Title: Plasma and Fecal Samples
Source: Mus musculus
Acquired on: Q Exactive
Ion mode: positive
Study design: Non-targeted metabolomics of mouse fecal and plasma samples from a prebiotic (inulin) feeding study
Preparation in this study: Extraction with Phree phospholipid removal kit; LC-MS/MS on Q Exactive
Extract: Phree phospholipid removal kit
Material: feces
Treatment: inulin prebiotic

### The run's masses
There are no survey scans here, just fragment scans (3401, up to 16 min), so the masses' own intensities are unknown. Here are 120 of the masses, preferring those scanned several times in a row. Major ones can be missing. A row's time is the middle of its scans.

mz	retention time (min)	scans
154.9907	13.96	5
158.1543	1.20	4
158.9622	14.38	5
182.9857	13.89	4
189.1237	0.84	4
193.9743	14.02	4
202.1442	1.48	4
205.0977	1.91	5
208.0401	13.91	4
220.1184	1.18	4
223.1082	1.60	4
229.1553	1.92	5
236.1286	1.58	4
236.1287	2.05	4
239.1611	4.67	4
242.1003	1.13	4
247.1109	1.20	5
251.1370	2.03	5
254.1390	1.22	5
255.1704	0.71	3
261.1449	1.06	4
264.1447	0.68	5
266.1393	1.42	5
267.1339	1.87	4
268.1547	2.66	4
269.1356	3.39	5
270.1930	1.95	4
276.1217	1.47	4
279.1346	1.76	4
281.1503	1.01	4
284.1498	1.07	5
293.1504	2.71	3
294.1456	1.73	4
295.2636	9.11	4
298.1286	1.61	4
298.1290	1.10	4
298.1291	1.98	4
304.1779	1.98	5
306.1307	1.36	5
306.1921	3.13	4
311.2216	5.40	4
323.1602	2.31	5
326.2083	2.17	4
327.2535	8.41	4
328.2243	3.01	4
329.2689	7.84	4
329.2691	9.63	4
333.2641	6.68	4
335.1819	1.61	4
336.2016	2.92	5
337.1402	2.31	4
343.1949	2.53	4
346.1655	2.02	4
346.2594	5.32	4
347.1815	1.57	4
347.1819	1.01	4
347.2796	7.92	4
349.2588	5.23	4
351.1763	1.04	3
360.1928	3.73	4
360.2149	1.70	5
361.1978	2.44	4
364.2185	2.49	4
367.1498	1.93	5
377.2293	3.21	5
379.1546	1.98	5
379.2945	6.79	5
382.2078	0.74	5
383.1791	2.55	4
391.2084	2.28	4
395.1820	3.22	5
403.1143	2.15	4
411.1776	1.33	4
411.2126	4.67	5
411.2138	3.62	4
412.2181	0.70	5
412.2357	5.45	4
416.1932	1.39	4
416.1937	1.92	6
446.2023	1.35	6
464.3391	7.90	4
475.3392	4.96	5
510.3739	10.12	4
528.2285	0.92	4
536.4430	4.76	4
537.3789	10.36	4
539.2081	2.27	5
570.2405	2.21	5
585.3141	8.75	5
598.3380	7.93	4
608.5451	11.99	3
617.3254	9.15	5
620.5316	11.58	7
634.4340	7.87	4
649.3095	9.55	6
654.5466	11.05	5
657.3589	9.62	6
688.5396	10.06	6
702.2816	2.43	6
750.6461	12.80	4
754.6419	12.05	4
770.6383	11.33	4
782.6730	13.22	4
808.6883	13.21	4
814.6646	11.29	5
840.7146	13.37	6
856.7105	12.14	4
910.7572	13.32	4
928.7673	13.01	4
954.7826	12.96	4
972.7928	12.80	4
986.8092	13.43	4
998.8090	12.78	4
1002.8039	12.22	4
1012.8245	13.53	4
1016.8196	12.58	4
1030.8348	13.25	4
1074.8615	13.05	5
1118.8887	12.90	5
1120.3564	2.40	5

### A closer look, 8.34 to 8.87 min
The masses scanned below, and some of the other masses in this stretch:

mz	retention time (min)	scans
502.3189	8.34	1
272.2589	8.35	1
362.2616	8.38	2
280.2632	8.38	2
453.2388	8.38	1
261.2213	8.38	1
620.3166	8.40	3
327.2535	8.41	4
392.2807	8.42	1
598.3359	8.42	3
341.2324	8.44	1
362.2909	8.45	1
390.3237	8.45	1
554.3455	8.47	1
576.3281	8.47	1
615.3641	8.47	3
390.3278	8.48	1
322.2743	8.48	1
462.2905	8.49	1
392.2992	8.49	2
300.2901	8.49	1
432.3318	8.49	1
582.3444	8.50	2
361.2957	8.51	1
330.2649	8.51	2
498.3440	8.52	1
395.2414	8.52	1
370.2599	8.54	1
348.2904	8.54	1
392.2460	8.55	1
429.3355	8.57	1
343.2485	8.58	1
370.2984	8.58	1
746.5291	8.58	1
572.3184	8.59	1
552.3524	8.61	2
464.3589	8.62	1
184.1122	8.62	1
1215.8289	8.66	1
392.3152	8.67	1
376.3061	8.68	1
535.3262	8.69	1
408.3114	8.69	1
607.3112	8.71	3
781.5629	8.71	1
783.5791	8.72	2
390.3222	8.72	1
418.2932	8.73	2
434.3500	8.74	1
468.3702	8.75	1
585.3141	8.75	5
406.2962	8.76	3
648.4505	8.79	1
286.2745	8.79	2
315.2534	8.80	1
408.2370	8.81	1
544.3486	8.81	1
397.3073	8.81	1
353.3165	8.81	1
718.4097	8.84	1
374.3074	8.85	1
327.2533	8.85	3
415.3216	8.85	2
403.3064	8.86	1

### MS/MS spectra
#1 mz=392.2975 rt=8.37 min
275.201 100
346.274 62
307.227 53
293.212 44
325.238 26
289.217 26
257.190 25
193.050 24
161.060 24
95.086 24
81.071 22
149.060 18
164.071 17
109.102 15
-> By mass alone: 109.102 C8H13+, 95.086 C7H11+, 81.071 C6H9+. No confident formula. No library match.

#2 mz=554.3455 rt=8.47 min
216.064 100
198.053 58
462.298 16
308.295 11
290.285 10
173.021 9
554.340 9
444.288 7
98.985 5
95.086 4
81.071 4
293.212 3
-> Ranked ion formulas (unconfirmed): C26H53NO9P+ 0.74. If right, neutral C26H52NO9P, [M+H]+. Under C26H53NO9P+: fragments: 462.298 C23H45NO6P+, 444.288 C23H43NO5P+, 308.295 C20H38NO+, 290.285 C20H36N+, 216.064 C5H15NO6P+, 198.053 C5H13NO5P+, 173.021 C3H10O6P+, 98.985 H4O4P+, 95.086 C7H11+, 81.071 C6H9+. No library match.

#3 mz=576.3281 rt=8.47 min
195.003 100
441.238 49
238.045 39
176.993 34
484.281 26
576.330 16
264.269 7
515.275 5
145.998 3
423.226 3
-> A weak lead: PS O-20:0, C26H52NO9P, [M+Na]+. (p = 0.58).
Peaks:
  576.330 precursor
  515.275 C24H45NaO8P+
  484.281 C23H44NNaO6P+
  441.238 C21H39NaO6P+
  264.269 C18H34N+
  238.045 C5H14NNaO6P+
  195.003 C3H9NaO6P+
  176.993 C3H7NaO5P+

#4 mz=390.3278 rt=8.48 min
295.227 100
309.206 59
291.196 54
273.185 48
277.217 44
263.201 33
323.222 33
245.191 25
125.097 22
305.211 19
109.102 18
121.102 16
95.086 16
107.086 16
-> By mass alone: 125.097 C8H13O+, 121.102 C9H13+, 109.102 C8H13+, 107.086 C8H11+, 95.086 C7H11+. No confident formula. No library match.

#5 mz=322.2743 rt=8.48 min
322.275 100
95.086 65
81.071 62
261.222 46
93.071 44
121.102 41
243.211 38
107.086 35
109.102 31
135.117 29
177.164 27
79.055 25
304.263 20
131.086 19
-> A weak lead: NAE 18:3, C20H35NO2, [M+H]+. (p = 0.58).
Peaks:
  322.275 precursor
  304.263 C20H34NO+
  261.222 C18H29O+
  243.211 C18H27+
  177.164 C13H21+
  135.117 C10H15+
  131.086 C10H11+
  121.102 C9H13+
  109.102 C8H13+
  107.086 C8H11+
  95.086 C7H11+
  93.071 C7H9+
  81.071 C6H9+
  79.055 C6H7+

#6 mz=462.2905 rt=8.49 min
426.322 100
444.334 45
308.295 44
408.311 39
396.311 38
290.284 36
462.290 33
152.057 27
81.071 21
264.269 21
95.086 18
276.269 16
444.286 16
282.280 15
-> By mass alone: 95.086 C7H11+, 81.071 C6H9+. No confident formula. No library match.

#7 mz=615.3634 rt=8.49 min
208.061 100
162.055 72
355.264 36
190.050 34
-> Tentative composition C34H51N2O8+. (p = 0.65). Likely class: Steroids and steroid derivatives.
Peaks:
  355.264 C24H35O2+
  208.061 C10H10NO4+
  190.050 C10H8NO3+
  162.055 C9H8NO2+

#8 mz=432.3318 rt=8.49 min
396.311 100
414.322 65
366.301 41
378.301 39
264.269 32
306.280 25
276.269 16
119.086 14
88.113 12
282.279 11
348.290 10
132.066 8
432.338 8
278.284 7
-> Likely formula C23H45NO6 ([M+H]+, ion C23H46NO6+). (p = 0.78).
Peaks:
  432.338 precursor
  414.322 C23H44NO5+
  396.311 C23H42NO4+
  378.301 C23H40NO3+
  366.301 C22H40NO3+
  348.290 C22H38NO2+
  306.280 C20H36NO+
  282.279 C18H36NO+
  278.284 C19H36N+
  264.269 C18H34N+
  132.066 C5H10NO3+
  119.086 C9H11+
  88.113 C5H14N+

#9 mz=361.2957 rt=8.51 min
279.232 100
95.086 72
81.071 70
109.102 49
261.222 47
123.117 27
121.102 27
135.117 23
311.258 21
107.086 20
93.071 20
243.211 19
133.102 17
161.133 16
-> Likely formula C20H40O5 ([M+H]+, ion C20H41O5+). (p = 0.99).
Peaks:
  311.258 C19H35O3+
  279.232 C18H31O2+
  261.222 C18H29O+
  243.211 C18H27+
  161.133 C12H17+
  135.117 C10H15+
  133.102 C10H13+
  123.117 C9H15+
  121.102 C9H13+
  109.102 C8H13+
  107.086 C8H11+
  95.086 C7H11+
  93.071 C7H9+
  81.071 C6H9+

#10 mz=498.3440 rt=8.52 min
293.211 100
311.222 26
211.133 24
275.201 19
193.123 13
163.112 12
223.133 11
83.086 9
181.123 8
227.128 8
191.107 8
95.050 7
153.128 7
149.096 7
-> The ion is C27H48NO7+. (p = 0.91).
Peaks:
  311.222 C18H31O4+
  293.211 C18H29O3+
  275.201 C18H27O2+
  227.128 C12H19O4+
  223.133 C13H19O3+
  211.133 C12H19O3+
  193.123 C12H17O2+
  191.107 C12H15O2+
  181.123 C11H17O2+
  163.112 C11H15O+
  153.128 C10H17O+
  149.096 C10H13O+
  95.050 C6H7O+
  83.086 C6H11+

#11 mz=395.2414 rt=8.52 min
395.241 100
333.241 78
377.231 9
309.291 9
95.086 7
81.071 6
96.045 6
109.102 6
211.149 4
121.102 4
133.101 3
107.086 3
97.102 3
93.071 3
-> Likely formula C20H36O6 ([M+Na]+, ion C20H36NaO6+). (p = 0.89).
Peaks:
  395.241 precursor
  377.231 C20H34NaO5+
  333.241 C19H34NaO3+
  211.149 C16H19+
  133.101 C10H13+
  121.102 C9H13+
  109.102 C8H13+
  107.086 C8H11+
  97.102 C7H13+
  95.086 C7H11+
  93.071 C7H9+
  81.071 C6H9+

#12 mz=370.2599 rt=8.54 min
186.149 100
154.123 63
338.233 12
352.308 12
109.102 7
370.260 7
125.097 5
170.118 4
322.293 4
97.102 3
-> Likely formula C20H35NO5 ([M+H]+, ion C20H36NO5+). (p = 0.92).
Peaks:
  370.260 precursor
  338.233 C19H32NO4+
  186.149 C10H20NO2+
  154.123 C9H16NO+
  125.097 C8H13O+
  109.102 C8H13+

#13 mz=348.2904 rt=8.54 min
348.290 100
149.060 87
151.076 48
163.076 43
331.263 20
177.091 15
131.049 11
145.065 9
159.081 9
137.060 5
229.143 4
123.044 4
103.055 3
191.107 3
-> The ion is C22H38NO2+. (p = 1.00).
Peaks:
  348.290 precursor
  331.263 C22H35O2+
  177.091 C11H13O2+
  163.076 C10H11O2+
  159.081 C11H11O+
  151.076 C9H11O2+
  149.060 C9H9O2+
  145.065 C10H9O+
  137.060 C8H9O2+
  131.049 C9H7O+
  123.044 C7H7O2+

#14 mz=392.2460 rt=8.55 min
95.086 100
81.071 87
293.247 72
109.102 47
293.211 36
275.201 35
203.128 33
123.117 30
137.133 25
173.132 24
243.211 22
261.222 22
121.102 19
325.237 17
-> Likely formula C19H34O5S ([M+NH4]+, ion C19H38NO5S+). (p = 0.73).
Peaks:
  325.237 C19H33O4+
  293.247 C19H33O2+
  293.211 C18H29O3+
  275.201 C18H27O2+
  261.222 C18H29O+
  243.211 C18H27+
  203.128 C10H19O4+
  173.132 C13H17+
  137.133 C10H17+
  123.117 C9H15+
  121.102 C9H13+
  109.102 C8H13+
  95.086 C7H11+
  81.071 C6H9+

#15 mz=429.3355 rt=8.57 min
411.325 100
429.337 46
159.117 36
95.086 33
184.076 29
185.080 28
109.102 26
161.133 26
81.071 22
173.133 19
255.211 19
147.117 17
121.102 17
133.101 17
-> Precursor ion composition C28H45O3+; no structure assigned.
Peaks:
  429.337 precursor
  411.325 C28H43O2+
  255.211 C19H27+
  173.133 C13H17+
  161.133 C12H17+
  159.117 C12H15+
  147.117 C11H15+
  133.101 C10H13+
  121.102 C9H13+
  109.102 C8H13+
  95.086 C7H11+
  81.071 C6H9+

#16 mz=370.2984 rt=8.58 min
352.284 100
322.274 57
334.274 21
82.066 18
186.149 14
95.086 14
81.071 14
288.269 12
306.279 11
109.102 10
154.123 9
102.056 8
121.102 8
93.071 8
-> Tentative composition C21H40NO4+. (p = 0.79).
Peaks:
  352.284 C21H38NO3+
  334.274 C21H36NO2+
  322.274 C20H36NO2+
  306.279 C20H36NO+
  288.269 C20H34N+
  186.149 C10H20NO2+
  154.123 C9H16NO+
  121.102 C9H13+
  109.102 C8H13+
  102.056 C4H8NO2+
  95.086 C7H11+
  93.071 C7H9+
  82.066 C5H8N+
  81.071 C6H9+

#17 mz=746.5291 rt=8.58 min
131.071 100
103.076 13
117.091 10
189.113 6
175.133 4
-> Likely formula C36H72O14 ([M+NH4]+, ion C36H76NO14+). (p = 0.74).
Peaks:
  189.113 C9H17O4+
  131.071 C6H11O3+
  117.091 C6H13O2+
  103.076 C5H11O2+
Candidates for C36H72O14 [M+NH4]+, with the chance of each:
  CC(O)COC(C)COC(C)COC(C)COC(C)COC(C)COC(C)COC(C)COC(C)COC(C)COC(C)COC(C)C(=O)O (in silico), p=10%
  CC(O)COC(C)COC(C)COC(C)COC(C)COC(C)COC(C)COC(C)COC(C)COC(C)COC(C)COCCC(=O)O, p=5%
  none of these, p=85%

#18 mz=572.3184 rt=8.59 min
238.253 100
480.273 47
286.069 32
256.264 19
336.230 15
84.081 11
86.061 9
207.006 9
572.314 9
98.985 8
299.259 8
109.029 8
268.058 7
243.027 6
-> By mass alone: 109.029 C6H5O2+, 86.061 C4H8NO+, 84.081 C5H10N+. Ranked ion formulas (unconfirmed): C25H51NO11P+ 0.10. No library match.

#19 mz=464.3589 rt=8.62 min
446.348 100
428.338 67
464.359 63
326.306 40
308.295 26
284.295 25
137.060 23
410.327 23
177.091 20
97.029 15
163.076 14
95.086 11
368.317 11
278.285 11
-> Likely formula C24H49NO7 ([M+H]+, ion C24H50NO7+). (p = 0.97).
Peaks:
  464.359 precursor
  446.348 C24H48NO6+
  428.338 C24H46NO5+
  410.327 C24H44NO4+
  368.317 C22H42NO3+
  326.306 C20H40NO2+
  284.295 C18H38NO+
  177.091 C11H13O2+
  163.076 C10H11O2+
  137.060 C8H9O2+
  97.029 C5H5O2+
  95.086 C7H11+

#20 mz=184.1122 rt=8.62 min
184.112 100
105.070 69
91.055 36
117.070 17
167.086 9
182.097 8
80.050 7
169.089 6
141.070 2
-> The ion is C13H14N+. (p = 0.99).
Peaks:
  184.112 precursor
  167.086 C13H11+
  117.070 C9H9+
  105.070 C8H9+
  91.055 C7H7+
  80.050 C5H6N+

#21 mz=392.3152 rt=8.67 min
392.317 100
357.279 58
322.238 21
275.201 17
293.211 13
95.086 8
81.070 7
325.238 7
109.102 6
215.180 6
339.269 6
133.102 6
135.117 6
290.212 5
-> Tentative composition C24H42NO3+. (p = 0.80).
Peaks:
  392.317 precursor
  357.279 C24H37O2+
  339.269 C24H35O+
  322.238 C19H32NO3+
  293.211 C18H29O3+
  290.212 C18H28NO2+
  275.201 C18H27O2+
  215.180 C16H23+
  135.117 C10H15+
  133.102 C10H13+
  109.102 C8H13+
  95.086 C7H11+
  81.070 C6H9+

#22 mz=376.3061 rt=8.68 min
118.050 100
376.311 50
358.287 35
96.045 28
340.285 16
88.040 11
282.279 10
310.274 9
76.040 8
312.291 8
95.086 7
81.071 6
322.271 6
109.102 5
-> Likely formula C20H41NO5 ([M+H]+, ion C20H42NO5+). (p = 0.97).
Peaks:
  376.311 precursor
  340.285 C20H38NO3+
  312.291 C19H38NO2+
  310.274 C19H36NO2+
  282.279 C18H36NO+
  118.050 C4H8NO3+
  109.102 C8H13+
  96.045 C5H6NO+
  95.086 C7H11+
  88.040 C3H6NO2+
  81.071 C6H9+
  76.040 C2H6NO2+
Candidates for C20H41NO5 [M+H]+, with the chance of each:
  CCCCCCCCCCCCCCC(O)C(O)C(CO)NCC(=O)O (in silico), p=15%
  none of these, p=85%

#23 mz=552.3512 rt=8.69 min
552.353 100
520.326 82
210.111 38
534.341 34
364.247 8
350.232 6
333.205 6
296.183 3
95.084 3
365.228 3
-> Likely formula C28H51NO8 ([M+Na]+, ion C28H51NNaO8+). (p = 0.91).
Peaks:
  552.353 precursor
  534.341 C28H49NNaO7+
  520.326 C27H47NNaO7+
  364.247 C19H35NNaO4+
  350.232 C18H33NNaO4+
  333.205 C18H30NaO4+
  296.183 C14H27NNaO4+
  210.111 C9H17NNaO3+

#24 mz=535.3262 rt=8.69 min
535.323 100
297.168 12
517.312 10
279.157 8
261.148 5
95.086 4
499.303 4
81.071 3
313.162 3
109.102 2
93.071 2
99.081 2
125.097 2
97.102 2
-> Tentative composition C28H48NaO8+. (p = 0.50).
Peaks:
  535.323 precursor
  313.162 C14H26NaO6+
  297.168 C14H26NaO5+
  279.157 C14H24NaO4+
  261.148 C14H22NaO3+
  125.097 C8H13O+
  109.102 C8H13+
  99.081 C6H11O+
  97.102 C7H13+
  95.086 C7H11+
  93.071 C7H9+
  81.071 C6H9+

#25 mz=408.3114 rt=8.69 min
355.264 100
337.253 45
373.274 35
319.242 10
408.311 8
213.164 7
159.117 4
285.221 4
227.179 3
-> Likely formula C24H38O4 ([M+NH4]+, ion C24H42NO4+). (p = 0.93). Likely class: Steroids and steroid derivatives.
Peaks:
  408.311 precursor
  373.274 C24H37O3+
  355.264 C24H35O2+
  337.253 C24H33O+
  319.242 C24H31+
  213.164 C16H21+
  159.117 C12H15+
Candidates for C24H38O4 [M+NH4]+, with the chance of each:
  12alpha-hydroxy-3-oxo-5beta-cholan-24-oate, CC(CCC(=O)O)C1CCC2C3CCC4CC(=O)CCC4(C)C3CC(O)C12C, p=28%
  7alpha-hydroxy-3-oxo-5beta-cholan-24-oate, CC(CCC(=O)O)C1CCC2C3C(O)CC4CC(=O)CCC4(C)C3CCC12C, p=21%
  CC(CCC(=O)O)C1CCC2C3CC(=O)C4CC(O)CCC4(C)C3CCC12C, p=3%
  none of these, p=48%

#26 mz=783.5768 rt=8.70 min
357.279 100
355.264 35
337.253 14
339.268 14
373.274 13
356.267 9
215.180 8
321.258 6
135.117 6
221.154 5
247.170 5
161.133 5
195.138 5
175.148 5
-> Tentative composition C48H79O8+. (p = 0.58).
Peaks:
  373.274 C24H37O3+
  357.279 C24H37O2+
  355.264 C24H35O2+
  339.268 C24H35O+
  337.253 C24H33O+
  321.258 C24H33+
  247.170 C16H23O2+
  221.154 C14H21O2+
  215.180 C16H23+
  195.138 C12H19O2+
  175.148 C13H19+
  161.133 C12H17+
  135.117 C10H15+
Candidates for C48H78O8 [M+H]+, with the chance of each:
  CC(CCC(=O)O)C1CCC2C3C(O)CC4CC(OC(=O)CCC(C)C5CCC6C7C(O)CC8CC(O)CCC8(C)C7CC(O)C56C)CCC4(C)C3CCC12C, p=8%
  CC(CCC(=O)OC1CCC2(C)C(C1)CC(O)C1C2CC(O)C2(C)C(C(C)CCC(=O)O)CCC12)C1CCC2C3CCC4CC(O)CCC4(C)C3CC(O)C12C, p=3%
  none of these, p=89%

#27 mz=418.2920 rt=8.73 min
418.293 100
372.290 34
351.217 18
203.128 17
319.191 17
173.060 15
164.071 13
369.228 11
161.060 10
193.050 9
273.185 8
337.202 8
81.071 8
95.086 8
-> Tentative composition C20H40N3O6+. This ion alone may not settle the call. (p = 0.55).
Peaks:
  418.293 precursor
  273.185 C18H25O2+
  203.128 C10H19O4+
  193.050 C10H9O4+
  173.060 C11H9O2+
  164.071 C9H10NO2+
  161.060 C10H9O2+
  95.086 C7H11+
  81.071 C6H9+

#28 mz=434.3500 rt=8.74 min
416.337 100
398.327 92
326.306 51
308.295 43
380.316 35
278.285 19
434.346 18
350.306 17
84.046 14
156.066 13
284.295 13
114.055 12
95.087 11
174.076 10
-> Likely formula C23H47NO6 ([M+H]+, ion C23H48NO6+). (p = 0.99).
Peaks:
  434.346 precursor
  416.337 C23H46NO5+
  398.327 C23H44NO4+
  380.316 C23H42NO3+
  350.306 C22H40NO2+
  326.306 C20H40NO2+
  308.295 C20H38NO+
  284.295 C18H38NO+
  174.076 C7H12NO4+
  156.066 C7H10NO3+
  114.055 C5H8NO2+

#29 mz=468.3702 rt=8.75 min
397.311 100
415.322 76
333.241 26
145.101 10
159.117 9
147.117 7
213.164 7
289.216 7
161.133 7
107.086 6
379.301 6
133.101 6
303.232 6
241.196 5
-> Level 2: trihydroxycholestanoic acid | C27H46O5 | [M+NH4]+ | C12(C)CCC(O)CC1CC(O)C1C2CC(O)C2(C)C(C(C)CCCC(C)C(=O)O)CCC12.
Peaks:
  415.322 C27H43O3+
  397.311 C27H41O2+
  379.301 C27H39O+
  241.196 C18H25+
  213.164 C16H21+
  161.133 C12H17+
  159.117 C12H15+
  147.117 C11H15+
  145.101 C11H13+
  133.101 C10H13+
  107.086 C8H11+

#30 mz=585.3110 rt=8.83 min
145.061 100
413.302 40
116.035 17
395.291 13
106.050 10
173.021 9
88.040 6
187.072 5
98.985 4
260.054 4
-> By mass alone: 145.061 C5H9N2O3+, 116.035 C4H6NO3+, 106.050 C3H8NO3+, 88.040 C3H6NO2+. No confident formula. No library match.

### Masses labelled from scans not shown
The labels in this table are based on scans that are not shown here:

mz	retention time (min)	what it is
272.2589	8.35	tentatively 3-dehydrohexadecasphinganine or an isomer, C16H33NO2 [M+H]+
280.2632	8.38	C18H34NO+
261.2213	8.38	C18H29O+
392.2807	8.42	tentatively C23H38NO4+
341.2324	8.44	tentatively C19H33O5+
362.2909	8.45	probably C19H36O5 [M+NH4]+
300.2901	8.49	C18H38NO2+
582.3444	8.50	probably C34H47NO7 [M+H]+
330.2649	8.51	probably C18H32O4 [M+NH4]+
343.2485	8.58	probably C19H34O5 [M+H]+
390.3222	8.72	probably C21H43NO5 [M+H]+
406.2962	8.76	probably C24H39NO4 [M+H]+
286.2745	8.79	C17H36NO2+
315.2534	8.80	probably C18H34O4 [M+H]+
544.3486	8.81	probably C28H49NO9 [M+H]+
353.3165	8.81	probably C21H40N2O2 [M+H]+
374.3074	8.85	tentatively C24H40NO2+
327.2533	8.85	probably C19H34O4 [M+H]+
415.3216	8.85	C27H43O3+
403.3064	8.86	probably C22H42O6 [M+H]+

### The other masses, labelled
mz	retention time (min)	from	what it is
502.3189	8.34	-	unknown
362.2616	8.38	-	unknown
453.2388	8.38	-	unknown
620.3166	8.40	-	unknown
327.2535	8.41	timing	probably [M+H-H2O]+ of the molecule that gives 362.2909 (C19H36O5)
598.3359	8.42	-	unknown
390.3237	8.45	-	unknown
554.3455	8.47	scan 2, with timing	probably [M+H]+ of the molecule that gives 576.3281 (tentatively PS O-20:0)
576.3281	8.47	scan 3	tentatively PS O-20:0, C26H52NO9P [M+Na]+
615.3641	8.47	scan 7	tentatively C34H51N2O8+
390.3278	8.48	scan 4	unknown
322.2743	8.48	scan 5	tentatively NAE 18:3, C20H35NO2 [M+H]+
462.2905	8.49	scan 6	unknown
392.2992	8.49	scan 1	unknown
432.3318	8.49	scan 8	probably C23H45NO6 [M+H]+
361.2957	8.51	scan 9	probably C20H40O5 [M+H]+
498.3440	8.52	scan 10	C27H48NO7+
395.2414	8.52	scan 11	probably C20H36O6 [M+Na]+
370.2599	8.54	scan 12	probably C20H35NO5 [M+H]+
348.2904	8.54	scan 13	C22H38NO2+
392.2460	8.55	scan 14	probably C19H34O5S [M+NH4]+
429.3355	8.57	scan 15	C28H45O3+
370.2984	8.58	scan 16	tentatively C21H40NO4+
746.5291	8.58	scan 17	probably C36H72O14 [M+NH4]+
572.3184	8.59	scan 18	unknown
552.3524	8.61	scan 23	probably C28H51NO8 [M+Na]+
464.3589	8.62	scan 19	probably C24H49NO7 [M+H]+
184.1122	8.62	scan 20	C13H14N+
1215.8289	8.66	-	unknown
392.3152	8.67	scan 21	tentatively C24H42NO3+
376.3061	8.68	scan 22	probably C20H41NO5 [M+H]+
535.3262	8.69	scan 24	tentatively C28H48NaO8+
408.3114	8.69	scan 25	probably C24H38O4 [M+NH4]+
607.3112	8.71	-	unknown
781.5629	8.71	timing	probably [2M+H]+ of the molecule that gives 408.3114 (C24H38O4)
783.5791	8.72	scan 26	tentatively C48H79O8+
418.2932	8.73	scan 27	tentatively C20H40N3O6+
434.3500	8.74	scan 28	probably C23H47NO6 [M+H]+
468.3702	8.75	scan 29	putatively trihydroxycholestanoic acid, C27H46O5 [M+NH4]+
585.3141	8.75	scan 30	unknown
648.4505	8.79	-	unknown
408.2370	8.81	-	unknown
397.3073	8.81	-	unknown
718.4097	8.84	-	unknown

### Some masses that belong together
- At 8.45 min, 2 masses probably come from one molecule, C19H36O5: 362.2909 [M+NH4]+ and 327.2535 [M+H-H2O]+.
- At 8.47 min, 2 masses probably come from one molecule, tentatively PS O-20:0 (C26H52NO9P): 576.3281 [M+Na]+ and 554.3455 [M+H]+.
- At 8.69 min, 2 masses probably come from one molecule, C24H38O4: 408.3114 [M+NH4]+ and 781.5629 [2M+H]+.